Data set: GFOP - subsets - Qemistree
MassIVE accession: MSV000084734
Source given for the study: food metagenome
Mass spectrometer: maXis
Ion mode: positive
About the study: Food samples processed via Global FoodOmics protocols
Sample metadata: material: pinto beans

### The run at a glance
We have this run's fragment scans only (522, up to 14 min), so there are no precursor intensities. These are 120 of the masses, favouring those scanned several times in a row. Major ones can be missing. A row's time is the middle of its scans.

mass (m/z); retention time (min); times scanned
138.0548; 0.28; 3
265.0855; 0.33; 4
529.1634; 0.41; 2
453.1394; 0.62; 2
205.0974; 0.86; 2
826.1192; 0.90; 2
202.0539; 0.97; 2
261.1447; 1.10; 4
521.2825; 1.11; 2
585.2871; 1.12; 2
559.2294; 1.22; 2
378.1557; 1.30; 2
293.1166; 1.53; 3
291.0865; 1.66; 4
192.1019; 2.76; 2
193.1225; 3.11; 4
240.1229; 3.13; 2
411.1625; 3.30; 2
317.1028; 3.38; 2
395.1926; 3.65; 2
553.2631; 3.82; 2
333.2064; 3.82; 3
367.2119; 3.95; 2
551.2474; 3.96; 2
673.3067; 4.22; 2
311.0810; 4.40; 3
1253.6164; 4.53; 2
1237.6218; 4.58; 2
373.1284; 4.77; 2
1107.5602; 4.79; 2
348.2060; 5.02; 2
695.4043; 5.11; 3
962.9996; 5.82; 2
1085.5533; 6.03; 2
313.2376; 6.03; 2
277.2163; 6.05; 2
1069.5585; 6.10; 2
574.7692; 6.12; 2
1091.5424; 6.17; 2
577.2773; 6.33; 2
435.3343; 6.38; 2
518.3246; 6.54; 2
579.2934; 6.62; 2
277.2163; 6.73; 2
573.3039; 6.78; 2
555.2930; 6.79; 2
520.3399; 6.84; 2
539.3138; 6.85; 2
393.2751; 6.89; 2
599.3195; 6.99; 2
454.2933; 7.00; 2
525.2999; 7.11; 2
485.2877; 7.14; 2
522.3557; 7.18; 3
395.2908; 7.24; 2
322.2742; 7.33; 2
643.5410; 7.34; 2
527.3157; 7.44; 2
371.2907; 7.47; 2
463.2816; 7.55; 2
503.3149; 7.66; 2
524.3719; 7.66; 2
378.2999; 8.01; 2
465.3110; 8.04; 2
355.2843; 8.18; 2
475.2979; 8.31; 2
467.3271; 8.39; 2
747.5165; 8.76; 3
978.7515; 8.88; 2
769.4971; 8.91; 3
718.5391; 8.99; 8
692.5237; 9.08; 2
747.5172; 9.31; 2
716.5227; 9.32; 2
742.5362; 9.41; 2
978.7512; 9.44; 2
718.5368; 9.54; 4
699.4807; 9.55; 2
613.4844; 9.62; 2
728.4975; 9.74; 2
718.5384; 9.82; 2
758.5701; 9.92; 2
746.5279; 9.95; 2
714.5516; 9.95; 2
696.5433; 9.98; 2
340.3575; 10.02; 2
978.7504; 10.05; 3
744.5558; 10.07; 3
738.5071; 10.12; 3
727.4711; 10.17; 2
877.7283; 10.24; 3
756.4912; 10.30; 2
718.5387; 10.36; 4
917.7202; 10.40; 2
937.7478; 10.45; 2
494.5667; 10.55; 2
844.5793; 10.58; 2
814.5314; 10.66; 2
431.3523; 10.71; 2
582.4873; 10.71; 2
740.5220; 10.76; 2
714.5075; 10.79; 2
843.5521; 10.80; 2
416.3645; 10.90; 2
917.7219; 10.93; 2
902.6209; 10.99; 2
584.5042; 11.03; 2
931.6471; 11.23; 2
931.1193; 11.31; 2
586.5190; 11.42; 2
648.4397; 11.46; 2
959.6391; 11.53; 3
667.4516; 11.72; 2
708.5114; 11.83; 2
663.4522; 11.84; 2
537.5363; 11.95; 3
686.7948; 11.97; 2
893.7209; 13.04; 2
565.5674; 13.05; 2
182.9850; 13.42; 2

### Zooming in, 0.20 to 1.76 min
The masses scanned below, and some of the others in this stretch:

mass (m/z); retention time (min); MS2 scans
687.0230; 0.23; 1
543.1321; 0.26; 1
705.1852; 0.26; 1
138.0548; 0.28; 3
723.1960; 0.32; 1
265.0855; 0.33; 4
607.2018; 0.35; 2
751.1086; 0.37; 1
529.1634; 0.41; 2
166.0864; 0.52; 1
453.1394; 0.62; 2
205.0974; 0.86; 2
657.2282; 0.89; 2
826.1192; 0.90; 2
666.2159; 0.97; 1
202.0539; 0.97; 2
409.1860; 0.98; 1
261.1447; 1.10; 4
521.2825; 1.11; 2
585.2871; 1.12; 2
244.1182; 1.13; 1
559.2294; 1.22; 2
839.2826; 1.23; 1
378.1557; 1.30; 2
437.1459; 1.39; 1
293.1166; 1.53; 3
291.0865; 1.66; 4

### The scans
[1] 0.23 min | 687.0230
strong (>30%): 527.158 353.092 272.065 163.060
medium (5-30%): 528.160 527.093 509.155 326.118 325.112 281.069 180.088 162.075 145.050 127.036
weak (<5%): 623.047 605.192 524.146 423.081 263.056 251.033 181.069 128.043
Small ions: 163.060 C6H11O5+, 145.050 C6H9O4+.

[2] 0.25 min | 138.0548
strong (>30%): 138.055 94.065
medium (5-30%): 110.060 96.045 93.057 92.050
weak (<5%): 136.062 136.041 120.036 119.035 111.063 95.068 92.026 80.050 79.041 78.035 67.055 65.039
Ion formula C7H8NO2+; adduct and structure open. (p = 1.00). Class: Pyridines and derivatives.
Assigned peaks:
79.041 = C5H5N+•
92.050 = C6H6N+
93.057 = C6H7N+•
94.065 = C6H8N+
96.045 = C5H6NO+
110.060 = C6H8NO+
138.055 = C7H8NO2+ precursor

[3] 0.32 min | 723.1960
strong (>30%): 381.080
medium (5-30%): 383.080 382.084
Candidate ion formulas, none certain: C33H39O16S+, score 0.11.

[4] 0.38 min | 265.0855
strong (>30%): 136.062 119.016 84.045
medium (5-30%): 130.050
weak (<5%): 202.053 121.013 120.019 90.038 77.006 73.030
Likely Glutamyl-S-methylcysteine, CSCC(NC(=O)CCC(N)C(=O)O)C(=O)O (C9H16N2O5S, [M+H]+). (p = 0.71). Class: Carboxylic acids and derivatives.
Ranked candidates for C9H16N2O5S [M+H]+:
0.71 Glutamyl-S-methylcysteine, CSCC(NC(=O)CCC(N)C(=O)O)C(=O)O
0.29 other
Assigned peaks:
84.045 = C4H6NO+
119.016 = C4H7O2S+ (*C(CSC)C(=O)O)
130.050 = C5H8NO3+ (*C(=O)CCC(N)C(=O)O)

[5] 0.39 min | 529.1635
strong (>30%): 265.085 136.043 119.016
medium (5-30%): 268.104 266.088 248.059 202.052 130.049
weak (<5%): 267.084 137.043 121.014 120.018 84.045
Comes out with scan 4, and the two masses fit one molecule, C9H16N2O5S, as [M+H]+ there and [2M+H]+ here. The ion is then C18H33N4O10S2+.
Assigned peaks:
119.016 = C4H7O2S+
130.049 = C5H8NO3+
136.043 = C4H10NO2S+
248.059 = C9H14NO5S+
268.104 = C10H22NO3S2+

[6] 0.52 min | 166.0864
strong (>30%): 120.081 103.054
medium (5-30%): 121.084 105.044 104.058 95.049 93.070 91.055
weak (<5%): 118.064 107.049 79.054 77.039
Phenylalanine, C9H11NO2, [M+H]+, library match (level 2). SMILES NC(Cc1ccccc1)C(=O)O. Compound class: Carboxylic acids and derivatives.
Assigned peaks:
79.054 = C6H7+ (*c1ccccc1)
91.055 = C7H7+ benzyl/tropylium
93.070 = C7H9+ (*Cc1ccccc1)
95.049 = C6H7O+
103.054 = C8H7+
107.049 = C7H7O+
118.064 = C8H8N+
120.081 = C8H10N+ phenylalanine immonium

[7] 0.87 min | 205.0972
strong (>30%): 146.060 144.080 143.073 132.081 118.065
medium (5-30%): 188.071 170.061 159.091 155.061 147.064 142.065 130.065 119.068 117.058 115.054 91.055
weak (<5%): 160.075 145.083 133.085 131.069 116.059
[M+H]+, C11H12N2O2, NC(Cc1c[nH]c2ccccc12)C(=O)O, Tryptophan [level 2]. Class: Organoheterocyclic compounds > Indoles and derivatives.
Assigned peaks:
91.055 = C7H7+
115.054 = C9H7+
117.058 = C8H7N+•
118.065 = C8H8N+ (*c1c[nH]c2ccccc12)
130.065 = C9H8N+ indolylmethyl (quinolinium)
132.081 = C9H10N+ (*Cc1c[nH]c2ccccc12)
142.065 = C10H8N+
143.073 = C10H9N+•
144.080 = C10H10N+
146.060 = C9H8NO+
159.091 = C10H11N2+ tryptophan immonium
170.061 = C11H8NO+
188.071 = C11H10NO2+

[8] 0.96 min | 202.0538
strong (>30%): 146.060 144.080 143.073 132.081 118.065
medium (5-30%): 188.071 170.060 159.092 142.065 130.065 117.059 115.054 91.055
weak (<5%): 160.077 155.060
Small ions: 142.065 C10H8N+, 91.055 C7H7+.

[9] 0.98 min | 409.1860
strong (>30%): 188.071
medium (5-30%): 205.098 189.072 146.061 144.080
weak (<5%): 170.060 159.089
Ion formula C22H25N4O4+; adduct and structure open. (p = 0.99). Class: Indoles and derivatives.
Assigned peaks:
146.061 = C9H8NO+
188.071 = C11H10NO2+
205.098 = C11H13N2O2+

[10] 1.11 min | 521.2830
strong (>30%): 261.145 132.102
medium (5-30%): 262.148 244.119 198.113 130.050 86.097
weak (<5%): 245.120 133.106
Ion formula C22H41N4O10+; adduct and structure open. (p = 0.99). Class: Carboxylic acids and derivatives.
Assigned peaks:
86.097 = C5H12N+
130.050 = C5H8NO3+
132.102 = C6H14NO2+
198.113 = C10H16NO3+
244.119 = C11H18NO5+
261.145 = C11H21N2O5+

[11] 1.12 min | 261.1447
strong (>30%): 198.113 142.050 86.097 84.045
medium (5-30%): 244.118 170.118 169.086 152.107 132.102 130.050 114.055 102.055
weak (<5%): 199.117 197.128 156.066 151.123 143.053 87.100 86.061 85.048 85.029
[M+H]+ of C11H20N2O5: gamma-Glutamylleucine, CC(C)CC(NC(=O)CCC(N)C(=O)O)C(=O)O, or an isomer much like it. (p = 0.91). Class: Carboxylic acids and derivatives.
Ranked candidates for C11H20N2O5 [M+H]+:
0.48 gamma-Glutamylleucine, CC(C)CC(NC(=O)CCC(N)C(=O)O)C(=O)O
0.05 gamma-Glu-Ile, CCC(C)C(NC(=O)CCC(N)C(=O)O)C(=O)O
0.04 CC(C)CC(NC(CCC(N)=O)C(=O)O)C(=O)O
0.03 Glu-Leu, CC(C)CC(NC(=O)C(N)CCC(=O)O)C(=O)O
0.40 other
Assigned peaks:
84.045 = C4H6NO+
86.097 = C5H12N+
102.055 = C4H8NO2+
114.055 = C5H8NO2+
130.050 = C5H8NO3+
132.102 = C6H14NO2+
142.050 = C6H8NO3+
152.107 = C9H14NO+
169.086 = C9H13O3+
170.118 = C9H16NO2+
198.113 = C10H16NO3+
244.118 = C11H18NO5+

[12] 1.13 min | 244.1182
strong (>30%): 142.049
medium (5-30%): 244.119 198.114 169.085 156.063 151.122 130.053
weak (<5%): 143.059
Comes out with scan 11, and together they fit one molecule, C11H20N2O5, as [M+H]+ there and [M+H-NH3]+ here. So this ion is probably C11H18NO5+.
Assigned peaks:
142.049 = C6H8NO3+
169.085 = C9H13O3+
244.119 = C11H18NO5+ precursor

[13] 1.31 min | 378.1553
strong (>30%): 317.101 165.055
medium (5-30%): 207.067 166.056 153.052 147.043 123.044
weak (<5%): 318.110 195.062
Ion formula probably C19H24NO7+. (p = 0.74).
Ranked candidates for C19H20O7 [M+NH4]+:
0.17 Pyranochromene, CC1CC(O)Oc2cc(O)c3c(c21)OC(c1ccc(O)c(O)c1)C(O)C3
0.83 other
Assigned peaks:
123.044 = C7H7O2+
165.055 = C9H9O3+
207.067 = C14H9NO+•
317.101 = C17H17O6+

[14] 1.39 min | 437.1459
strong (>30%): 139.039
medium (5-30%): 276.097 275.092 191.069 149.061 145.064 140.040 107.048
[M+H]+ of C21H24O10; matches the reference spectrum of OCC1OC(Oc2cc(O)c3c(c2)OC(c2ccc(O)cc2)C(O)C3)C(O)C(O)C1O. Stereochemistry is not determined. Class: Phenylpropanoids and polyketides > Flavonoids.
Assigned peaks:
139.039 = C7H7O3+
145.064 = C10H9O+
275.092 = C15H15O5+

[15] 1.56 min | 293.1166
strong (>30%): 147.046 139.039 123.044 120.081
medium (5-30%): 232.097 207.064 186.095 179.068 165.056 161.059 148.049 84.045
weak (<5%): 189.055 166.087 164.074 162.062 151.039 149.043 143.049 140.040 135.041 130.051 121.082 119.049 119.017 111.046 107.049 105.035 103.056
Small ions: 123.044 C7H7O2+, 120.081 C8H10N+, 84.045 C4H6NO+.

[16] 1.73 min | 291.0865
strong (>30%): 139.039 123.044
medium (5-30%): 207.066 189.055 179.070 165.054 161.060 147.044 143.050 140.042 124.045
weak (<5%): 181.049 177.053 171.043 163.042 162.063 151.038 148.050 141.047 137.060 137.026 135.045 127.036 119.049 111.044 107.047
epicatechin, C15H14O6, [M+H]+, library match (level 2). SMILES Oc1cc(O)c2c(c1)OC(c1ccc(O)c(O)c1)C(O)C2 Ambiguous: 3`,4,4`,5,7-Pentahydroxyflavan (Oc1cc(O)c2c(c1)OC(c1ccc(O)c(O)c1)CC2O) fits too. Class: Phenylpropanoids and polyketides / Flavonoids.
Assigned peaks:
111.044 = C6H7O2+
119.049 = C8H7O+
123.044 = C7H7O2+
139.039 = C7H7O3+
143.050 = C10H7O+
147.044 = C9H7O2+
161.060 = C10H9O2+
165.054 = C9H9O3+
179.070 = C10H11O3+
189.055 = C11H9O3+
207.066 = C11H11O4+

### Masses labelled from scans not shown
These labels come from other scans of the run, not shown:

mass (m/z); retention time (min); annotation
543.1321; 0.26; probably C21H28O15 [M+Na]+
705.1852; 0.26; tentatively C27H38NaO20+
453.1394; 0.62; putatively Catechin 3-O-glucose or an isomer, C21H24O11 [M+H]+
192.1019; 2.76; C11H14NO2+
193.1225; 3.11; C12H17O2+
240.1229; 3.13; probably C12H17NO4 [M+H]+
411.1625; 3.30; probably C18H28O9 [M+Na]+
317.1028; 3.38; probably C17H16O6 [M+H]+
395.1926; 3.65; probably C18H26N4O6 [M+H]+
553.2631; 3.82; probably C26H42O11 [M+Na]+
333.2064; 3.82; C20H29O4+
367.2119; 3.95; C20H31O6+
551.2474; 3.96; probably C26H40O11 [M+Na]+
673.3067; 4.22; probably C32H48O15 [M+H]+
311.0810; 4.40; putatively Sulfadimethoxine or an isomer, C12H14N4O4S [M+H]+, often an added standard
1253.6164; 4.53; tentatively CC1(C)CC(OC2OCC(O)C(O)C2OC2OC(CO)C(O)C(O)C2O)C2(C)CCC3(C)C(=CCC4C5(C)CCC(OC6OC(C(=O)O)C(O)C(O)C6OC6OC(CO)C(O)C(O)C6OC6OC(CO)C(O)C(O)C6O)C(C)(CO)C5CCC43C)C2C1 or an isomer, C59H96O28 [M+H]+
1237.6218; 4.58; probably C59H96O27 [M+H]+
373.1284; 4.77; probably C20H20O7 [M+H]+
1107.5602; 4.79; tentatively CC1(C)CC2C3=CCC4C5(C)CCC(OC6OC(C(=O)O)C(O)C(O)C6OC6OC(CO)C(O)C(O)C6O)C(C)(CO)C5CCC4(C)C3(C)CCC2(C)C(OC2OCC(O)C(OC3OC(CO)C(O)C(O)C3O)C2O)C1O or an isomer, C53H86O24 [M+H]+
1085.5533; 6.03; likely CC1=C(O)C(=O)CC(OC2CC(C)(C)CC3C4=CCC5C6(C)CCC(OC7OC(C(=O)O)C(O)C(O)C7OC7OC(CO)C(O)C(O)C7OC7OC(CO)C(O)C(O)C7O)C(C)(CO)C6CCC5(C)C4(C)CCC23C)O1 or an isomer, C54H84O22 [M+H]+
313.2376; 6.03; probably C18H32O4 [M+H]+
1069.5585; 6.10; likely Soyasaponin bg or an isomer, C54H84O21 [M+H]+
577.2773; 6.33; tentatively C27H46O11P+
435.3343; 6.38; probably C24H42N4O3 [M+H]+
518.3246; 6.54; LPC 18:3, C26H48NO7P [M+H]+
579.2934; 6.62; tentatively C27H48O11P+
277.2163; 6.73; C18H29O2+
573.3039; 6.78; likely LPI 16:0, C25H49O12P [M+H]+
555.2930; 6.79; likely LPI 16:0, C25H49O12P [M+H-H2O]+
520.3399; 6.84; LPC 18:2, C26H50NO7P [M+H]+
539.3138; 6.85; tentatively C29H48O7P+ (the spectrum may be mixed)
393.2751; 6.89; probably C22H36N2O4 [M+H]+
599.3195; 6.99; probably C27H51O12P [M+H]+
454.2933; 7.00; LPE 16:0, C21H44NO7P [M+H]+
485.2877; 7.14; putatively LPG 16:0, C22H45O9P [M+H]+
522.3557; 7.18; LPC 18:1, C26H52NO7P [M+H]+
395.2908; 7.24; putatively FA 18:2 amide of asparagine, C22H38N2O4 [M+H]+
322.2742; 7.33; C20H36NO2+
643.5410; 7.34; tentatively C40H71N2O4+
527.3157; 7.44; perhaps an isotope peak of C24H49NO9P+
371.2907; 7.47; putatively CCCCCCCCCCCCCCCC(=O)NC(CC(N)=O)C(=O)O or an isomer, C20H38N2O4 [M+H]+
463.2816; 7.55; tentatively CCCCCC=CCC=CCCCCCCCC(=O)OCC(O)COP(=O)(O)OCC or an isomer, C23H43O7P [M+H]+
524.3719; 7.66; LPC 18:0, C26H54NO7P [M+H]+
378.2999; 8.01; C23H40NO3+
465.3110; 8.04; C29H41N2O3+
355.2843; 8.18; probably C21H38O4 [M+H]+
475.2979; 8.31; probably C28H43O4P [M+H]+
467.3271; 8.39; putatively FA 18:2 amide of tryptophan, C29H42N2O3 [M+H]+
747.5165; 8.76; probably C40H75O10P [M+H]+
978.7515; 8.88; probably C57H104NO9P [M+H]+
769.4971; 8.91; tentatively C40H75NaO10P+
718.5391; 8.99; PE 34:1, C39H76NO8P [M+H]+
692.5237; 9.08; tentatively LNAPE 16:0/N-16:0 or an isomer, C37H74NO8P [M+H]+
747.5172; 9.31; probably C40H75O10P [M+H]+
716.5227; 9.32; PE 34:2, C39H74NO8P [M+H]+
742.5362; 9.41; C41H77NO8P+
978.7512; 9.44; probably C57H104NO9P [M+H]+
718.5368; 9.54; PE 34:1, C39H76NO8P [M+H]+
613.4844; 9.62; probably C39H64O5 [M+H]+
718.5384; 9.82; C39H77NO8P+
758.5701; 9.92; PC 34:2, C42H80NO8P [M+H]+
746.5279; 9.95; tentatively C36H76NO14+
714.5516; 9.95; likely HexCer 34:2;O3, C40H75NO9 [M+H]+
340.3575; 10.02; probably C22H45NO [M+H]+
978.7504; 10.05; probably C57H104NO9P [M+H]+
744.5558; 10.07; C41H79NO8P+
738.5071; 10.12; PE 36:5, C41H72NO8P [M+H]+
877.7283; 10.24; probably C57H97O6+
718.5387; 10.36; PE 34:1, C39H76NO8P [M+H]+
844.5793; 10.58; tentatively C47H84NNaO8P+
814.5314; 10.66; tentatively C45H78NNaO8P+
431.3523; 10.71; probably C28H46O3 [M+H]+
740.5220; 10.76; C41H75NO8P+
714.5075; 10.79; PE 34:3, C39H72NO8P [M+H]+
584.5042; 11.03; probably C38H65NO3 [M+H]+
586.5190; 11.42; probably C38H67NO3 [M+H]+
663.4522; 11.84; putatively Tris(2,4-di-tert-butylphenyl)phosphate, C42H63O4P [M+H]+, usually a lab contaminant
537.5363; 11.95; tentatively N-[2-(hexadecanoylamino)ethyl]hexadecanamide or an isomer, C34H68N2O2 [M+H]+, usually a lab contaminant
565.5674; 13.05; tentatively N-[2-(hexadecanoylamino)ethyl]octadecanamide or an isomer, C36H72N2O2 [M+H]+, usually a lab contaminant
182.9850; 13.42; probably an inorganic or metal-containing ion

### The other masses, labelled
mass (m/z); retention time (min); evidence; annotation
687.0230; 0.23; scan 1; unknown
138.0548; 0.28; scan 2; C7H8NO2+
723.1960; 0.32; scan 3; unknown
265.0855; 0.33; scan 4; likely Glutamyl-S-methylcysteine, C9H16N2O5S [M+H]+
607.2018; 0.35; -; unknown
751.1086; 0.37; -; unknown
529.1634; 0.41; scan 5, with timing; probably [2M+H]+ of the molecule that gives 265.0855 (likely Glutamyl-S-methylcysteine)
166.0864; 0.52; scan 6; putatively Phenylalanine, C9H11NO2 [M+H]+
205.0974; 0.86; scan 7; putatively Tryptophan, C11H12N2O2 [M+H]+
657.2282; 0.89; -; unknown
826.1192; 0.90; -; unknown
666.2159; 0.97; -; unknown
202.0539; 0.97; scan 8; unknown
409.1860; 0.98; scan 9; C22H25N4O4+
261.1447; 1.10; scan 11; gamma-Glutamylleucine or an isomer, C11H20N2O5 [M+H]+
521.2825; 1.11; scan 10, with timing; probably [2M+H]+ of the molecule that gives 261.1447 (gamma-Glutamylleucine or an isomer)
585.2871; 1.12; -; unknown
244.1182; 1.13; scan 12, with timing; probably [M+H-NH3]+ of the molecule that gives 261.1447 (gamma-Glutamylleucine or an isomer)
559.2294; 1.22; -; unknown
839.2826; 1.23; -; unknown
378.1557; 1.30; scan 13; tentatively C19H24NO7+
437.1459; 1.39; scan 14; putatively OCC1OC(Oc2cc(O)c3c(c2)OC(c2ccc(O)cc2)C(O)C3)C(O)C(O)C1O or an isomer, C21H24O10 [M+H]+
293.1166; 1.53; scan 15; unknown
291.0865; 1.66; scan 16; putatively epicatechin or an isomer, C15H14O6 [M+H]+
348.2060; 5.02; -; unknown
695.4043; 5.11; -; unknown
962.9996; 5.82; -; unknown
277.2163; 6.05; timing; probably [M+H-2H2O]+ of the molecule that gives 313.2376 (C18H32O4)
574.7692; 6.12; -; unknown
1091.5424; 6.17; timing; probably [M+Na]+ of the molecule that gives 1069.5585 (likely Soyasaponin bg or an isomer)
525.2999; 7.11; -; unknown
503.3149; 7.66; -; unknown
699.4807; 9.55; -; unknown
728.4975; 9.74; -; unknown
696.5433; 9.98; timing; probably [M+H-H2O]+ of the molecule that gives 714.5516 (likely HexCer 34:2;O3)
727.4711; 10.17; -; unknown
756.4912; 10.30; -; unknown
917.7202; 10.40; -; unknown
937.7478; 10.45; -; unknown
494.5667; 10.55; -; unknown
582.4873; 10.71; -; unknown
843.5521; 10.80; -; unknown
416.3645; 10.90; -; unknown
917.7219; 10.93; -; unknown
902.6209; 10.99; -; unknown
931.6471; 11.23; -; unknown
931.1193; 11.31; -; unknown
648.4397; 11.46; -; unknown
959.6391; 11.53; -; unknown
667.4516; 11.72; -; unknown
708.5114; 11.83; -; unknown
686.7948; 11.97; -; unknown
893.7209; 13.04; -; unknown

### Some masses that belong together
- At 0.33 min, 2 masses probably come from one molecule, likely Glutamyl-S-methylcysteine (C9H16N2O5S): 265.0855 [M+H]+ and 529.1634 [2M+H]+.
- At 1.10 min, 3 masses probably come from one molecule, gamma-Glutamylleucine or an isomer (C11H20N2O5): 261.1447 [M+H]+, 521.2825 [2M+H]+ and 244.1182 [M+H-NH3]+.
- At 6.03 min, 2 masses probably come from one molecule, C18H32O4: 313.2376 [M+H]+ and 277.2163 [M+H-2H2O]+.
- At 6.10 min, 2 masses probably come from one molecule, likely Soyasaponin bg or an isomer (C54H84O21): 1069.5585 [M+H]+ and 1091.5424 [M+Na]+.
- At 9.95 min, 2 masses probably come from one molecule, likely HexCer 34:2;O3 (C40H75NO9): 714.5516 [M+H]+ and 696.5433 [M+H-H2O]+.